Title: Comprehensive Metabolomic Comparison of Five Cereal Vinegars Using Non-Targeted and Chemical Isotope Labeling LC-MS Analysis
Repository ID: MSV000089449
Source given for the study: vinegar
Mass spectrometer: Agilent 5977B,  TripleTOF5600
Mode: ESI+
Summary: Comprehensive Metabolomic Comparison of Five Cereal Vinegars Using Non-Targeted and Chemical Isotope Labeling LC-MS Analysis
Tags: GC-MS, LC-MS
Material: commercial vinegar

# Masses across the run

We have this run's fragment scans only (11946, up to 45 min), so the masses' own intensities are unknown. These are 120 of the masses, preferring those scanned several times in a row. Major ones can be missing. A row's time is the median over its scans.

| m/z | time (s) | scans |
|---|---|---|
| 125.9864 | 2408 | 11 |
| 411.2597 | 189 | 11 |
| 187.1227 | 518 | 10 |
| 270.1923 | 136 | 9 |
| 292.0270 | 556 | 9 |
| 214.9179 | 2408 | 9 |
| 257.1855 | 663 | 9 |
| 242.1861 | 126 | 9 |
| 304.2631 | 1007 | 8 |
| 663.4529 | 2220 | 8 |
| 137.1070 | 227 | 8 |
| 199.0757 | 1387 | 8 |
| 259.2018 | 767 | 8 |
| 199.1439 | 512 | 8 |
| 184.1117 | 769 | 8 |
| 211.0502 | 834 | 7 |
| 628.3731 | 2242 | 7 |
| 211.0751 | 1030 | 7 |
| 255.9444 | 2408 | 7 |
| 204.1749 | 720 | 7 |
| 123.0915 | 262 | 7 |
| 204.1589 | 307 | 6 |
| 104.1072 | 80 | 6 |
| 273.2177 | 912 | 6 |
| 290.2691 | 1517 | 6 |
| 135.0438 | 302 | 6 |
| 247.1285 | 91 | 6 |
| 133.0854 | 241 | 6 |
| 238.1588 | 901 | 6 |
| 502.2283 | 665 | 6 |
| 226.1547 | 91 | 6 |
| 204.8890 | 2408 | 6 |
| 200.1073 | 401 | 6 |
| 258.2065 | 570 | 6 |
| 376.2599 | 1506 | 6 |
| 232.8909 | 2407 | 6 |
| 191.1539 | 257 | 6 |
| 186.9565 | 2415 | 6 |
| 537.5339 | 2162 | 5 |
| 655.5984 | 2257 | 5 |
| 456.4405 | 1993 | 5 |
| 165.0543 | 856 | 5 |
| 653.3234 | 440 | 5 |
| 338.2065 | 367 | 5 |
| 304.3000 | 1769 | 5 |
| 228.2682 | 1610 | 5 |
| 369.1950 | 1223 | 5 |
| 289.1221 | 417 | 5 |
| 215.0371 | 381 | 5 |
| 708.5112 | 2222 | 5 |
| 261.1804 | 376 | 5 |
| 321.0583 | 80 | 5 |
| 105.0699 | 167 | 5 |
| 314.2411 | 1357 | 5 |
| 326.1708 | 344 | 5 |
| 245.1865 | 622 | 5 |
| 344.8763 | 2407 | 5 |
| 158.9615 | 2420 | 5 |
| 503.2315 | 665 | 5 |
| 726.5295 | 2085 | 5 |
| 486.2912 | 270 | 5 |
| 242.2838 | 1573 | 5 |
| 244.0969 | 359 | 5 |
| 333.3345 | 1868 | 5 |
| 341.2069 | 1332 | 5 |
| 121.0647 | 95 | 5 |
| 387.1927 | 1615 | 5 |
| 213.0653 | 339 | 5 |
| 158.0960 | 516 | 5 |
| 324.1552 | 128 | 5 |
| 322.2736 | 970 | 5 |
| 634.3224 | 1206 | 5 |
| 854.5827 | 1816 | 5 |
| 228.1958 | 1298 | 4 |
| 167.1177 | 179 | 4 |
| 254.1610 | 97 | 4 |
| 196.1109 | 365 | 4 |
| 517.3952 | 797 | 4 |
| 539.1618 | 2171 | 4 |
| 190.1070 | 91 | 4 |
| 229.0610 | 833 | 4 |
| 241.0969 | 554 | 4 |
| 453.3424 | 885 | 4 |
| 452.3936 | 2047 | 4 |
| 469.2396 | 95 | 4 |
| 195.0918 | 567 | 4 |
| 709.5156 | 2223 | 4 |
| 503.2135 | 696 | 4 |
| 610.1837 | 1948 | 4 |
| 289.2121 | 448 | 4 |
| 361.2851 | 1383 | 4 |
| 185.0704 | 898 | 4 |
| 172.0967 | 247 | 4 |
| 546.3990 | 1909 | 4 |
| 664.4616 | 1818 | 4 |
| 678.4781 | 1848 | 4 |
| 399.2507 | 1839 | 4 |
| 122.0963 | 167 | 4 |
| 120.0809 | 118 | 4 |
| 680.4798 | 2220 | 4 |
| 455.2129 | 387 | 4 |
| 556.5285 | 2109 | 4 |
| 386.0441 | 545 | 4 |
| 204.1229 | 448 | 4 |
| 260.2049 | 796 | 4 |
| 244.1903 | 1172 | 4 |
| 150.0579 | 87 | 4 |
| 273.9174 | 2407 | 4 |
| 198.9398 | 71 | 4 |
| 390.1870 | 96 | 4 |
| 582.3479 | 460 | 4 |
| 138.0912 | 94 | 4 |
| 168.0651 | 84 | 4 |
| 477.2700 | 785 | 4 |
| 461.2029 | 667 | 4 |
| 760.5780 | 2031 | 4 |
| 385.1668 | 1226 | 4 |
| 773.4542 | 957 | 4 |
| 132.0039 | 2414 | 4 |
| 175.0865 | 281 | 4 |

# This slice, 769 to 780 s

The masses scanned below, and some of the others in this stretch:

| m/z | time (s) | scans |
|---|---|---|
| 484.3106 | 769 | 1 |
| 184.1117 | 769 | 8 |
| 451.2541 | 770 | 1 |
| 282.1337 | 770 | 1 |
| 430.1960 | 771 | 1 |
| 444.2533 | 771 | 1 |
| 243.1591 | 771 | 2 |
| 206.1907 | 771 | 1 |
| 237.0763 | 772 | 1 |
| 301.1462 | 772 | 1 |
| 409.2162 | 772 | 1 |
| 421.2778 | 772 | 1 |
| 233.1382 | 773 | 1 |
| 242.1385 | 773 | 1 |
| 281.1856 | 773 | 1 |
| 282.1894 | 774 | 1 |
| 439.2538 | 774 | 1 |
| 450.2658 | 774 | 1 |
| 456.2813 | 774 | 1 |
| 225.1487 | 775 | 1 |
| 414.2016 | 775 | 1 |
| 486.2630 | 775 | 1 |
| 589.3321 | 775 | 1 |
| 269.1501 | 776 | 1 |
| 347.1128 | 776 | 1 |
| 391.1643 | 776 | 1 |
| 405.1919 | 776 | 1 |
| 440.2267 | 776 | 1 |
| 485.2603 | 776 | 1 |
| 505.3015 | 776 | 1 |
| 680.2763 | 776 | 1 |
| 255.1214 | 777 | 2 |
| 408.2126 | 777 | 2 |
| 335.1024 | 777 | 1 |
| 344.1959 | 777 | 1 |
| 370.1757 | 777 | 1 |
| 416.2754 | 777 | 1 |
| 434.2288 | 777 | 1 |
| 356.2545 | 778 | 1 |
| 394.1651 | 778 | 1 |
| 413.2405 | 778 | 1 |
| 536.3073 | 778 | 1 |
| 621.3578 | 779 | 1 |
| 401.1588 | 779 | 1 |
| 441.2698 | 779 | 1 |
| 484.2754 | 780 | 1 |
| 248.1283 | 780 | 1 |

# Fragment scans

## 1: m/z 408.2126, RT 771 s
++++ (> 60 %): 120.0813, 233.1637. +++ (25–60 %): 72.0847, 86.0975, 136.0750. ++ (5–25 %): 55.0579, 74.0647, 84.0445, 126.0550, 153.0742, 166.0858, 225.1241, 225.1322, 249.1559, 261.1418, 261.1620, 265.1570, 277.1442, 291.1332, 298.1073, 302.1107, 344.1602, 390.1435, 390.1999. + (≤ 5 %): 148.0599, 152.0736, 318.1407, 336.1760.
C20H30N3O6+; most likely C20H29N3O6 as [M+H]+. No structure assigned. Confidence 0.81.
Chance of each structure for C20H29N3O6 [M+H]+: 0.18 Phe-Ile-Glu, CCC(C)C(NC(=O)C(N)Cc1ccccc1)C(=O)NC(CCC(=O)O)C(=O)O | 0.14 Phe-Leu-Glu, CC(C)CC(NC(=O)C(N)Cc1ccccc1)C(=O)NC(CCC(=O)O)C(=O)O | 0.05 Leu-Phe-Glu, CC(C)CC(N)C(=O)NC(Cc1ccccc1)C(=O)NC(CCC(=O)O)C(=O)O | 0.04 Ile-Phe-Glu, CCC(C)C(N)C(=O)NC(Cc1ccccc1)C(=O)NC(CCC(=O)O)C(=O)O | 0.59 not listed
Peak formulas, by exact mass: 84.0445 = C4H6NO+ | 86.0975 = C5H12N+ | 120.0813 = C8H10N+ | 126.0550 = C6H8NO2+ | 136.0750 = C8H10NO+ | 148.0599 = C5H10NO4+ | 166.0858 = C9H12NO2+ | 225.1241 = C11H17N2O3+ | 233.1637 = C14H21N2O+ | 261.1620 = C15H21N2O2+ | 265.1570 = C14H21N2O3+ | 277.1442 = C16H21O4+ | 291.1332 = C15H19N2O4+ | 298.1073 = C17H16NO4+ | 344.1602 = C18H22N3O4+

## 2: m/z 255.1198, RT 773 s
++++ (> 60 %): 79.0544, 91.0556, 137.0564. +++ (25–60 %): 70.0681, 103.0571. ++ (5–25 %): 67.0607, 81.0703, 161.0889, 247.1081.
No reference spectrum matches. Formula: undetermined. Fragments with one fitting formula: 91.0556 C7H7+, 81.0703 C6H9+, 79.0544 C6H7+. Commonly read as 91.0556 (benzyl or tropylium), though other structures fit.

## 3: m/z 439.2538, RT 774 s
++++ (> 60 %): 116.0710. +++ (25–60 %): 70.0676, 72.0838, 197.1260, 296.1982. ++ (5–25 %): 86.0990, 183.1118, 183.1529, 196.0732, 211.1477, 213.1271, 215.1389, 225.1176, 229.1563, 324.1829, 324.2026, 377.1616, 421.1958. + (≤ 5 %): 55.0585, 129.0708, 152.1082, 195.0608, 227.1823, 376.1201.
C21H35N4O6+; most likely C21H34N4O6 as [M+H]+. No structure assigned. Confidence 0.83.
Peak formulas, by exact mass: 116.0710 = C5H10NO2+ | 129.0708 = C10H9+ | 152.1082 = C9H14NO+ | 195.0608 = C5H11N2O6+ | 197.1260 = C5H17N4O4+ | 211.1477 = C16H19+ | 213.1271 = C15H17O+ | 215.1389 = C10H19N2O3+ | 229.1563 = C11H21N2O3+ | 296.1982 = C15H26N3O3+ | 324.1829 = C17H26NO5+

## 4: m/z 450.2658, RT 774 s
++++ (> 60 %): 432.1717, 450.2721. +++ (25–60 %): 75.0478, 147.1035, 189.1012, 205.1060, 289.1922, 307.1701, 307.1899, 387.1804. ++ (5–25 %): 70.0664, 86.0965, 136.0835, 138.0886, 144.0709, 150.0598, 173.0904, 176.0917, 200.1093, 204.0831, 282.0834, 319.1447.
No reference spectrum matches. Formula: undetermined. Fragments with one fitting formula: 86.0965 C5H12N+, 70.0664 C4H8N+. Commonly read as 86.0965 (leucine or isoleucine immonium), 70.0664 (proline immonium), though other structures fit.

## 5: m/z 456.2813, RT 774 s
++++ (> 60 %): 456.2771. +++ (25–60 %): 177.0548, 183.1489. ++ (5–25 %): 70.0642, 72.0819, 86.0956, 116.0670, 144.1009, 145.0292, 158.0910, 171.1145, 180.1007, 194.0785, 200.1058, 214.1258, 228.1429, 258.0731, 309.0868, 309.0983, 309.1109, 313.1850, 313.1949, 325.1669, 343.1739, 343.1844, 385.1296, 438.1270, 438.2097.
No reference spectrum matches. Formula: undetermined. Fragments with one fitting formula: 86.0956 C5H12N+, 72.0819 C4H10N+, 70.0642 C4H8N+. Commonly read as 86.0956 (leucine or isoleucine immonium), 70.0642 (proline immonium), though other structures fit.

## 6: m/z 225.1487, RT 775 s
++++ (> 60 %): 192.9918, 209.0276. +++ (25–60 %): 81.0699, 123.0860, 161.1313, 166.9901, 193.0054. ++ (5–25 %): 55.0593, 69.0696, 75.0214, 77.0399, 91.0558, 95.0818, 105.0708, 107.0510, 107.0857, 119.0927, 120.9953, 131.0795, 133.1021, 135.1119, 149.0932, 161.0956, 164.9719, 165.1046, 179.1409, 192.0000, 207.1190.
Best ion formula, uncertain: C13H21O3+. Some main peaks are unassigned, so the spectrum may be mixed.

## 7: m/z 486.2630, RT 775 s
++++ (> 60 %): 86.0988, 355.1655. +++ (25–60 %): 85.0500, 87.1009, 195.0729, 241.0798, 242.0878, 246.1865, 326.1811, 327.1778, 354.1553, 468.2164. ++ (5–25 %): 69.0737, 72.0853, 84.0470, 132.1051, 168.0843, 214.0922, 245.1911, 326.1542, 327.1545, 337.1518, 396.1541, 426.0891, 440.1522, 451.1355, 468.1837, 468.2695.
Best ion formula, uncertain: C22H37N4O8+. The selected precursor is its M+1 isotope peak. Confidence 0.89.

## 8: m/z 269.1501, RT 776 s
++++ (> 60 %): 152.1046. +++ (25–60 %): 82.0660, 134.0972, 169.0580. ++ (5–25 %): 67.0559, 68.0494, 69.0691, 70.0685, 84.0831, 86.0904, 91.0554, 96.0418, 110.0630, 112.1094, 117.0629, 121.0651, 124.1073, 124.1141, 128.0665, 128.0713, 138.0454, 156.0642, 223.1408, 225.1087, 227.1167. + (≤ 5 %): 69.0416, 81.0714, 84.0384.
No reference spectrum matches. Formula: undetermined. Fragments with one fitting formula: 134.0972 C9H12N+, 91.0554 C7H7+, 82.0660 C5H8N+, 69.0691 C5H9+, 68.0494 C4H6N+.

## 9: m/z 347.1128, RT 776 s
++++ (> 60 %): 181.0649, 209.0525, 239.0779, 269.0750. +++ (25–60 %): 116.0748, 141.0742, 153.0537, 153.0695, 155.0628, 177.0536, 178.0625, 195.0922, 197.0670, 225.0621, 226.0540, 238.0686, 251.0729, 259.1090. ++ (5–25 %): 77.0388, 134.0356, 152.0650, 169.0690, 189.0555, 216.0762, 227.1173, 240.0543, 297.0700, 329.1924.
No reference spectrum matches. Formula: undetermined. Fragments with one fitting formula: 77.0388 C6H5+.

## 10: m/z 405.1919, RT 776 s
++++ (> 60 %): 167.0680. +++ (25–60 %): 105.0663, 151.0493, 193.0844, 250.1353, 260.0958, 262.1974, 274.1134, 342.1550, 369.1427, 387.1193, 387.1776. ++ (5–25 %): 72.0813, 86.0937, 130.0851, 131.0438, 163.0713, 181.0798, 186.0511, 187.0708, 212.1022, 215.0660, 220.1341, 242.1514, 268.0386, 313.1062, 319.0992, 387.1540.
Best ion formula, uncertain: C22H29O7+. A better scan would help confirm this.

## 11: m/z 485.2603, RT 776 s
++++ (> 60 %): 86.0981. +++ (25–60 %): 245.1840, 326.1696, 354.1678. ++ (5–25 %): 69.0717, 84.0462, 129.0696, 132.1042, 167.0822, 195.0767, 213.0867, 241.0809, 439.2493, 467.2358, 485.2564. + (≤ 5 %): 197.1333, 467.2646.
Ion formula C22H37N4O8+; adduct and structure open.

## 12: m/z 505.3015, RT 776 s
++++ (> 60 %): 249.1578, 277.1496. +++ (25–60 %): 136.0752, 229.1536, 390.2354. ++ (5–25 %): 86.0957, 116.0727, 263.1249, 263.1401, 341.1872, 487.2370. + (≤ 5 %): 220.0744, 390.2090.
C26H41N4O6+; most likely C26H40N4O6 as [M+H]+. No structure assigned. Confidence 0.87.
Peak formulas, by exact mass: 86.0957 = C5H12N+ | 136.0752 = C8H10NO+ | 229.1536 = C11H21N2O3+ | 263.1249 = C10H19N2O6+ | 263.1401 = C14H19N2O3+ | 277.1496 = C10H21N4O5+ | 341.1872 = C20H25N2O3+ | 390.2090 = C25H28NO3+

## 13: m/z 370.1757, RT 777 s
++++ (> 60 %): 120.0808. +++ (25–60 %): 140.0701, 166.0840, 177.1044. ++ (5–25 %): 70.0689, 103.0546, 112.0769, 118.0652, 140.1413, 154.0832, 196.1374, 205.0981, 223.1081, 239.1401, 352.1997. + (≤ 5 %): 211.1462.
Likely Phe-Gly-Phe, NC(Cc1ccccc1)C(=O)NCC(=O)NC(Cc1ccccc1)C(=O)O or a close isomer (C20H23N3O4, [M+H]+). Confidence 0.71.
Peak formulas, by exact mass: 103.0546 = C8H7+ | 112.0769 = C6H10NO+ | 118.0652 = C8H8N+ | 120.0808 = C8H10N+ | 140.0701 = C7H10NO2+ | 154.0832 = C3H12N3O4+ | 205.0981 = C11H13N2O2+ | 223.1081 = C11H15N2O3+ | 239.1401 = C12H19N2O3+

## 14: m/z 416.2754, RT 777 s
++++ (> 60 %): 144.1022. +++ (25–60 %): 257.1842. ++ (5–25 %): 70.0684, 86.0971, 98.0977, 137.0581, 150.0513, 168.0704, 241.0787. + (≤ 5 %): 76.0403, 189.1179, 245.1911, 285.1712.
Best ion formula, uncertain: C20H38N3O6+. Confidence 0.69.
Peak formulas, by exact mass: 76.0403 = C2H6NO2+ | 86.0971 = C5H12N+ | 98.0977 = C6H12N+ | 144.1022 = C7H14NO2+ | 150.0513 = C3H8N3O4+ | 245.1911 = C17H25O+ | 285.1712 = C15H25O5+

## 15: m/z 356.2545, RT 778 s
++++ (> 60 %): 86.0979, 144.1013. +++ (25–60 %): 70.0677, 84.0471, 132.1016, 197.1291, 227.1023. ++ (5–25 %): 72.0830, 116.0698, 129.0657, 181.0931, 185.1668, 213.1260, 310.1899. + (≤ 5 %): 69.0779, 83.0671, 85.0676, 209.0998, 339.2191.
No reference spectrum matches. Formula: undetermined. Fragments with one fitting formula: 129.0657 C5H9N2O2+, 116.0698 C5H10NO2+.

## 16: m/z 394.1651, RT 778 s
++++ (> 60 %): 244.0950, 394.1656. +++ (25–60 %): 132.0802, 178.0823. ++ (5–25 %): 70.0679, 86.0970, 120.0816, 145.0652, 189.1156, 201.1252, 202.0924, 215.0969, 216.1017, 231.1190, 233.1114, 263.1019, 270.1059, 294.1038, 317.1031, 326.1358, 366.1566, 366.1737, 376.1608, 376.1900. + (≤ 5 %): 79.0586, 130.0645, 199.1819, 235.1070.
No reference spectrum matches. Formula: undetermined. Fragments with one fitting formula: 120.0816 C8H10N+, 86.0970 C5H12N+.

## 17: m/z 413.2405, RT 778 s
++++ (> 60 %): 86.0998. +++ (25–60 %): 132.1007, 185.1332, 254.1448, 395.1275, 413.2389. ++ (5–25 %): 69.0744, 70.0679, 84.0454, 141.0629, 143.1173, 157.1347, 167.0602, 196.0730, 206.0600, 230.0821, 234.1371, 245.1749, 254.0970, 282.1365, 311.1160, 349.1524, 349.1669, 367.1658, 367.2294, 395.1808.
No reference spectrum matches. Formula: undetermined. Fragments with one fitting formula: 157.1347 C8H17N2O+, 84.0454 C4H6NO+. Commonly read as 84.0454 (glutamate or glutamine fragment), though other structures fit.

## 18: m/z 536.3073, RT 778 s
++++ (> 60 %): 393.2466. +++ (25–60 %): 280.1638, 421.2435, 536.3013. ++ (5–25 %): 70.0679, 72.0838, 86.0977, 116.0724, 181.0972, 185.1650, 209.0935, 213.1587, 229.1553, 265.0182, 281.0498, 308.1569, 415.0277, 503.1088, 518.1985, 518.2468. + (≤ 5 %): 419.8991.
C26H42N5O7+; most likely C26H41N5O7 as [M+H]+. No structure assigned. Confidence 0.86. Class: Polypeptides.
Chance of each structure for C26H41N5O7 [M+H]+: 0.11 CCC(C)C(NC(=O)C(NC(=O)C1CCCN1C(=O)C1CCC(=O)N1)C(C)C)C(=O)N1CCCC1C(=O)O (in silico) | 0.89 not listed
Peak formulas, by exact mass: 86.0977 = C5H12N+ | 181.0972 = C9H13N2O2+ | 185.1650 = C10H21N2O+ | 209.0935 = C10H13N2O3+ | 229.1553 = C11H21N2O3+ | 308.1569 = C10H22N5O6+ | 421.2435 = C21H33N4O5+

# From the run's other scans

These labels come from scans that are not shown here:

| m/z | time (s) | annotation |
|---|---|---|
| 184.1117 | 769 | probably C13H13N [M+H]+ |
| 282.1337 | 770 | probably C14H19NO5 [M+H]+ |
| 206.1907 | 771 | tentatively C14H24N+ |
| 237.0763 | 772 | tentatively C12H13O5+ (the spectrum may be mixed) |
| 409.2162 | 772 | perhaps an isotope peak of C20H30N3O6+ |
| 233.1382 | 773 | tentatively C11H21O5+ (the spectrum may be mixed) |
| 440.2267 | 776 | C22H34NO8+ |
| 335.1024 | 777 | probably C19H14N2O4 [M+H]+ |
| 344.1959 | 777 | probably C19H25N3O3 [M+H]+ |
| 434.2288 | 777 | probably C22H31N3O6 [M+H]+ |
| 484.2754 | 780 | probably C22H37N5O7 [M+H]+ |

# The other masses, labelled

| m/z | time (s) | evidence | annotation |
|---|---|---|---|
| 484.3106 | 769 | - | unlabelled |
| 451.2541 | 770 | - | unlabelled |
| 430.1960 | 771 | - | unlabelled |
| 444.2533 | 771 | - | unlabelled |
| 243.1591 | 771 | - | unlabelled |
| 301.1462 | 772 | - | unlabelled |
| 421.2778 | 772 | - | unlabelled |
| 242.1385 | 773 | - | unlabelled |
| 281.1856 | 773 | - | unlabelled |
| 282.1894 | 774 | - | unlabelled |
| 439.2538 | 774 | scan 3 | probably C21H34N4O6 [M+H]+ |
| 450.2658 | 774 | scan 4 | unlabelled |
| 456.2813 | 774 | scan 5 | unlabelled |
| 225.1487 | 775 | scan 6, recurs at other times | tentatively C13H21O3+ (the spectrum may be mixed) (perhaps background, or a peak's tail) |
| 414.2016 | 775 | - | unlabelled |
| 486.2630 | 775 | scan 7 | perhaps an isotope peak of C22H37N4O8+ |
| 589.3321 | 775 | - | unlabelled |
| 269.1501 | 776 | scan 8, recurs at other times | unlabelled (perhaps background, or a peak's tail) |
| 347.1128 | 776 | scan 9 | unlabelled |
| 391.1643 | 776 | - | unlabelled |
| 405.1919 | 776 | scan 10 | tentatively C22H29O7+ |
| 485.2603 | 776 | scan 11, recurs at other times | probably C22H37N4O8+ (perhaps background, or a peak's tail) |
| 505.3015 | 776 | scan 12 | probably C26H40N4O6 [M+H]+ |
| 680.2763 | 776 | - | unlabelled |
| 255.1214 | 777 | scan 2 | unlabelled |
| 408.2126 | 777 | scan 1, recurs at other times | probably C20H29N3O6 [M+H]+ (perhaps background, or a peak's tail) |
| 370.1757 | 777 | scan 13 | likely Phe-Gly-Phe or an isomer, C20H23N3O4 [M+H]+ |
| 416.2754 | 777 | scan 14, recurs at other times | tentatively C20H38N3O6+ (perhaps background, or a peak's tail) |
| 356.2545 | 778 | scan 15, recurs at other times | unlabelled (perhaps background, or a peak's tail) |
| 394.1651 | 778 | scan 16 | unlabelled |
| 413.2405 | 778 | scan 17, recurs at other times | unlabelled (perhaps background, or a peak's tail) |
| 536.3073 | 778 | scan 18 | probably C26H41N5O7 [M+H]+ |
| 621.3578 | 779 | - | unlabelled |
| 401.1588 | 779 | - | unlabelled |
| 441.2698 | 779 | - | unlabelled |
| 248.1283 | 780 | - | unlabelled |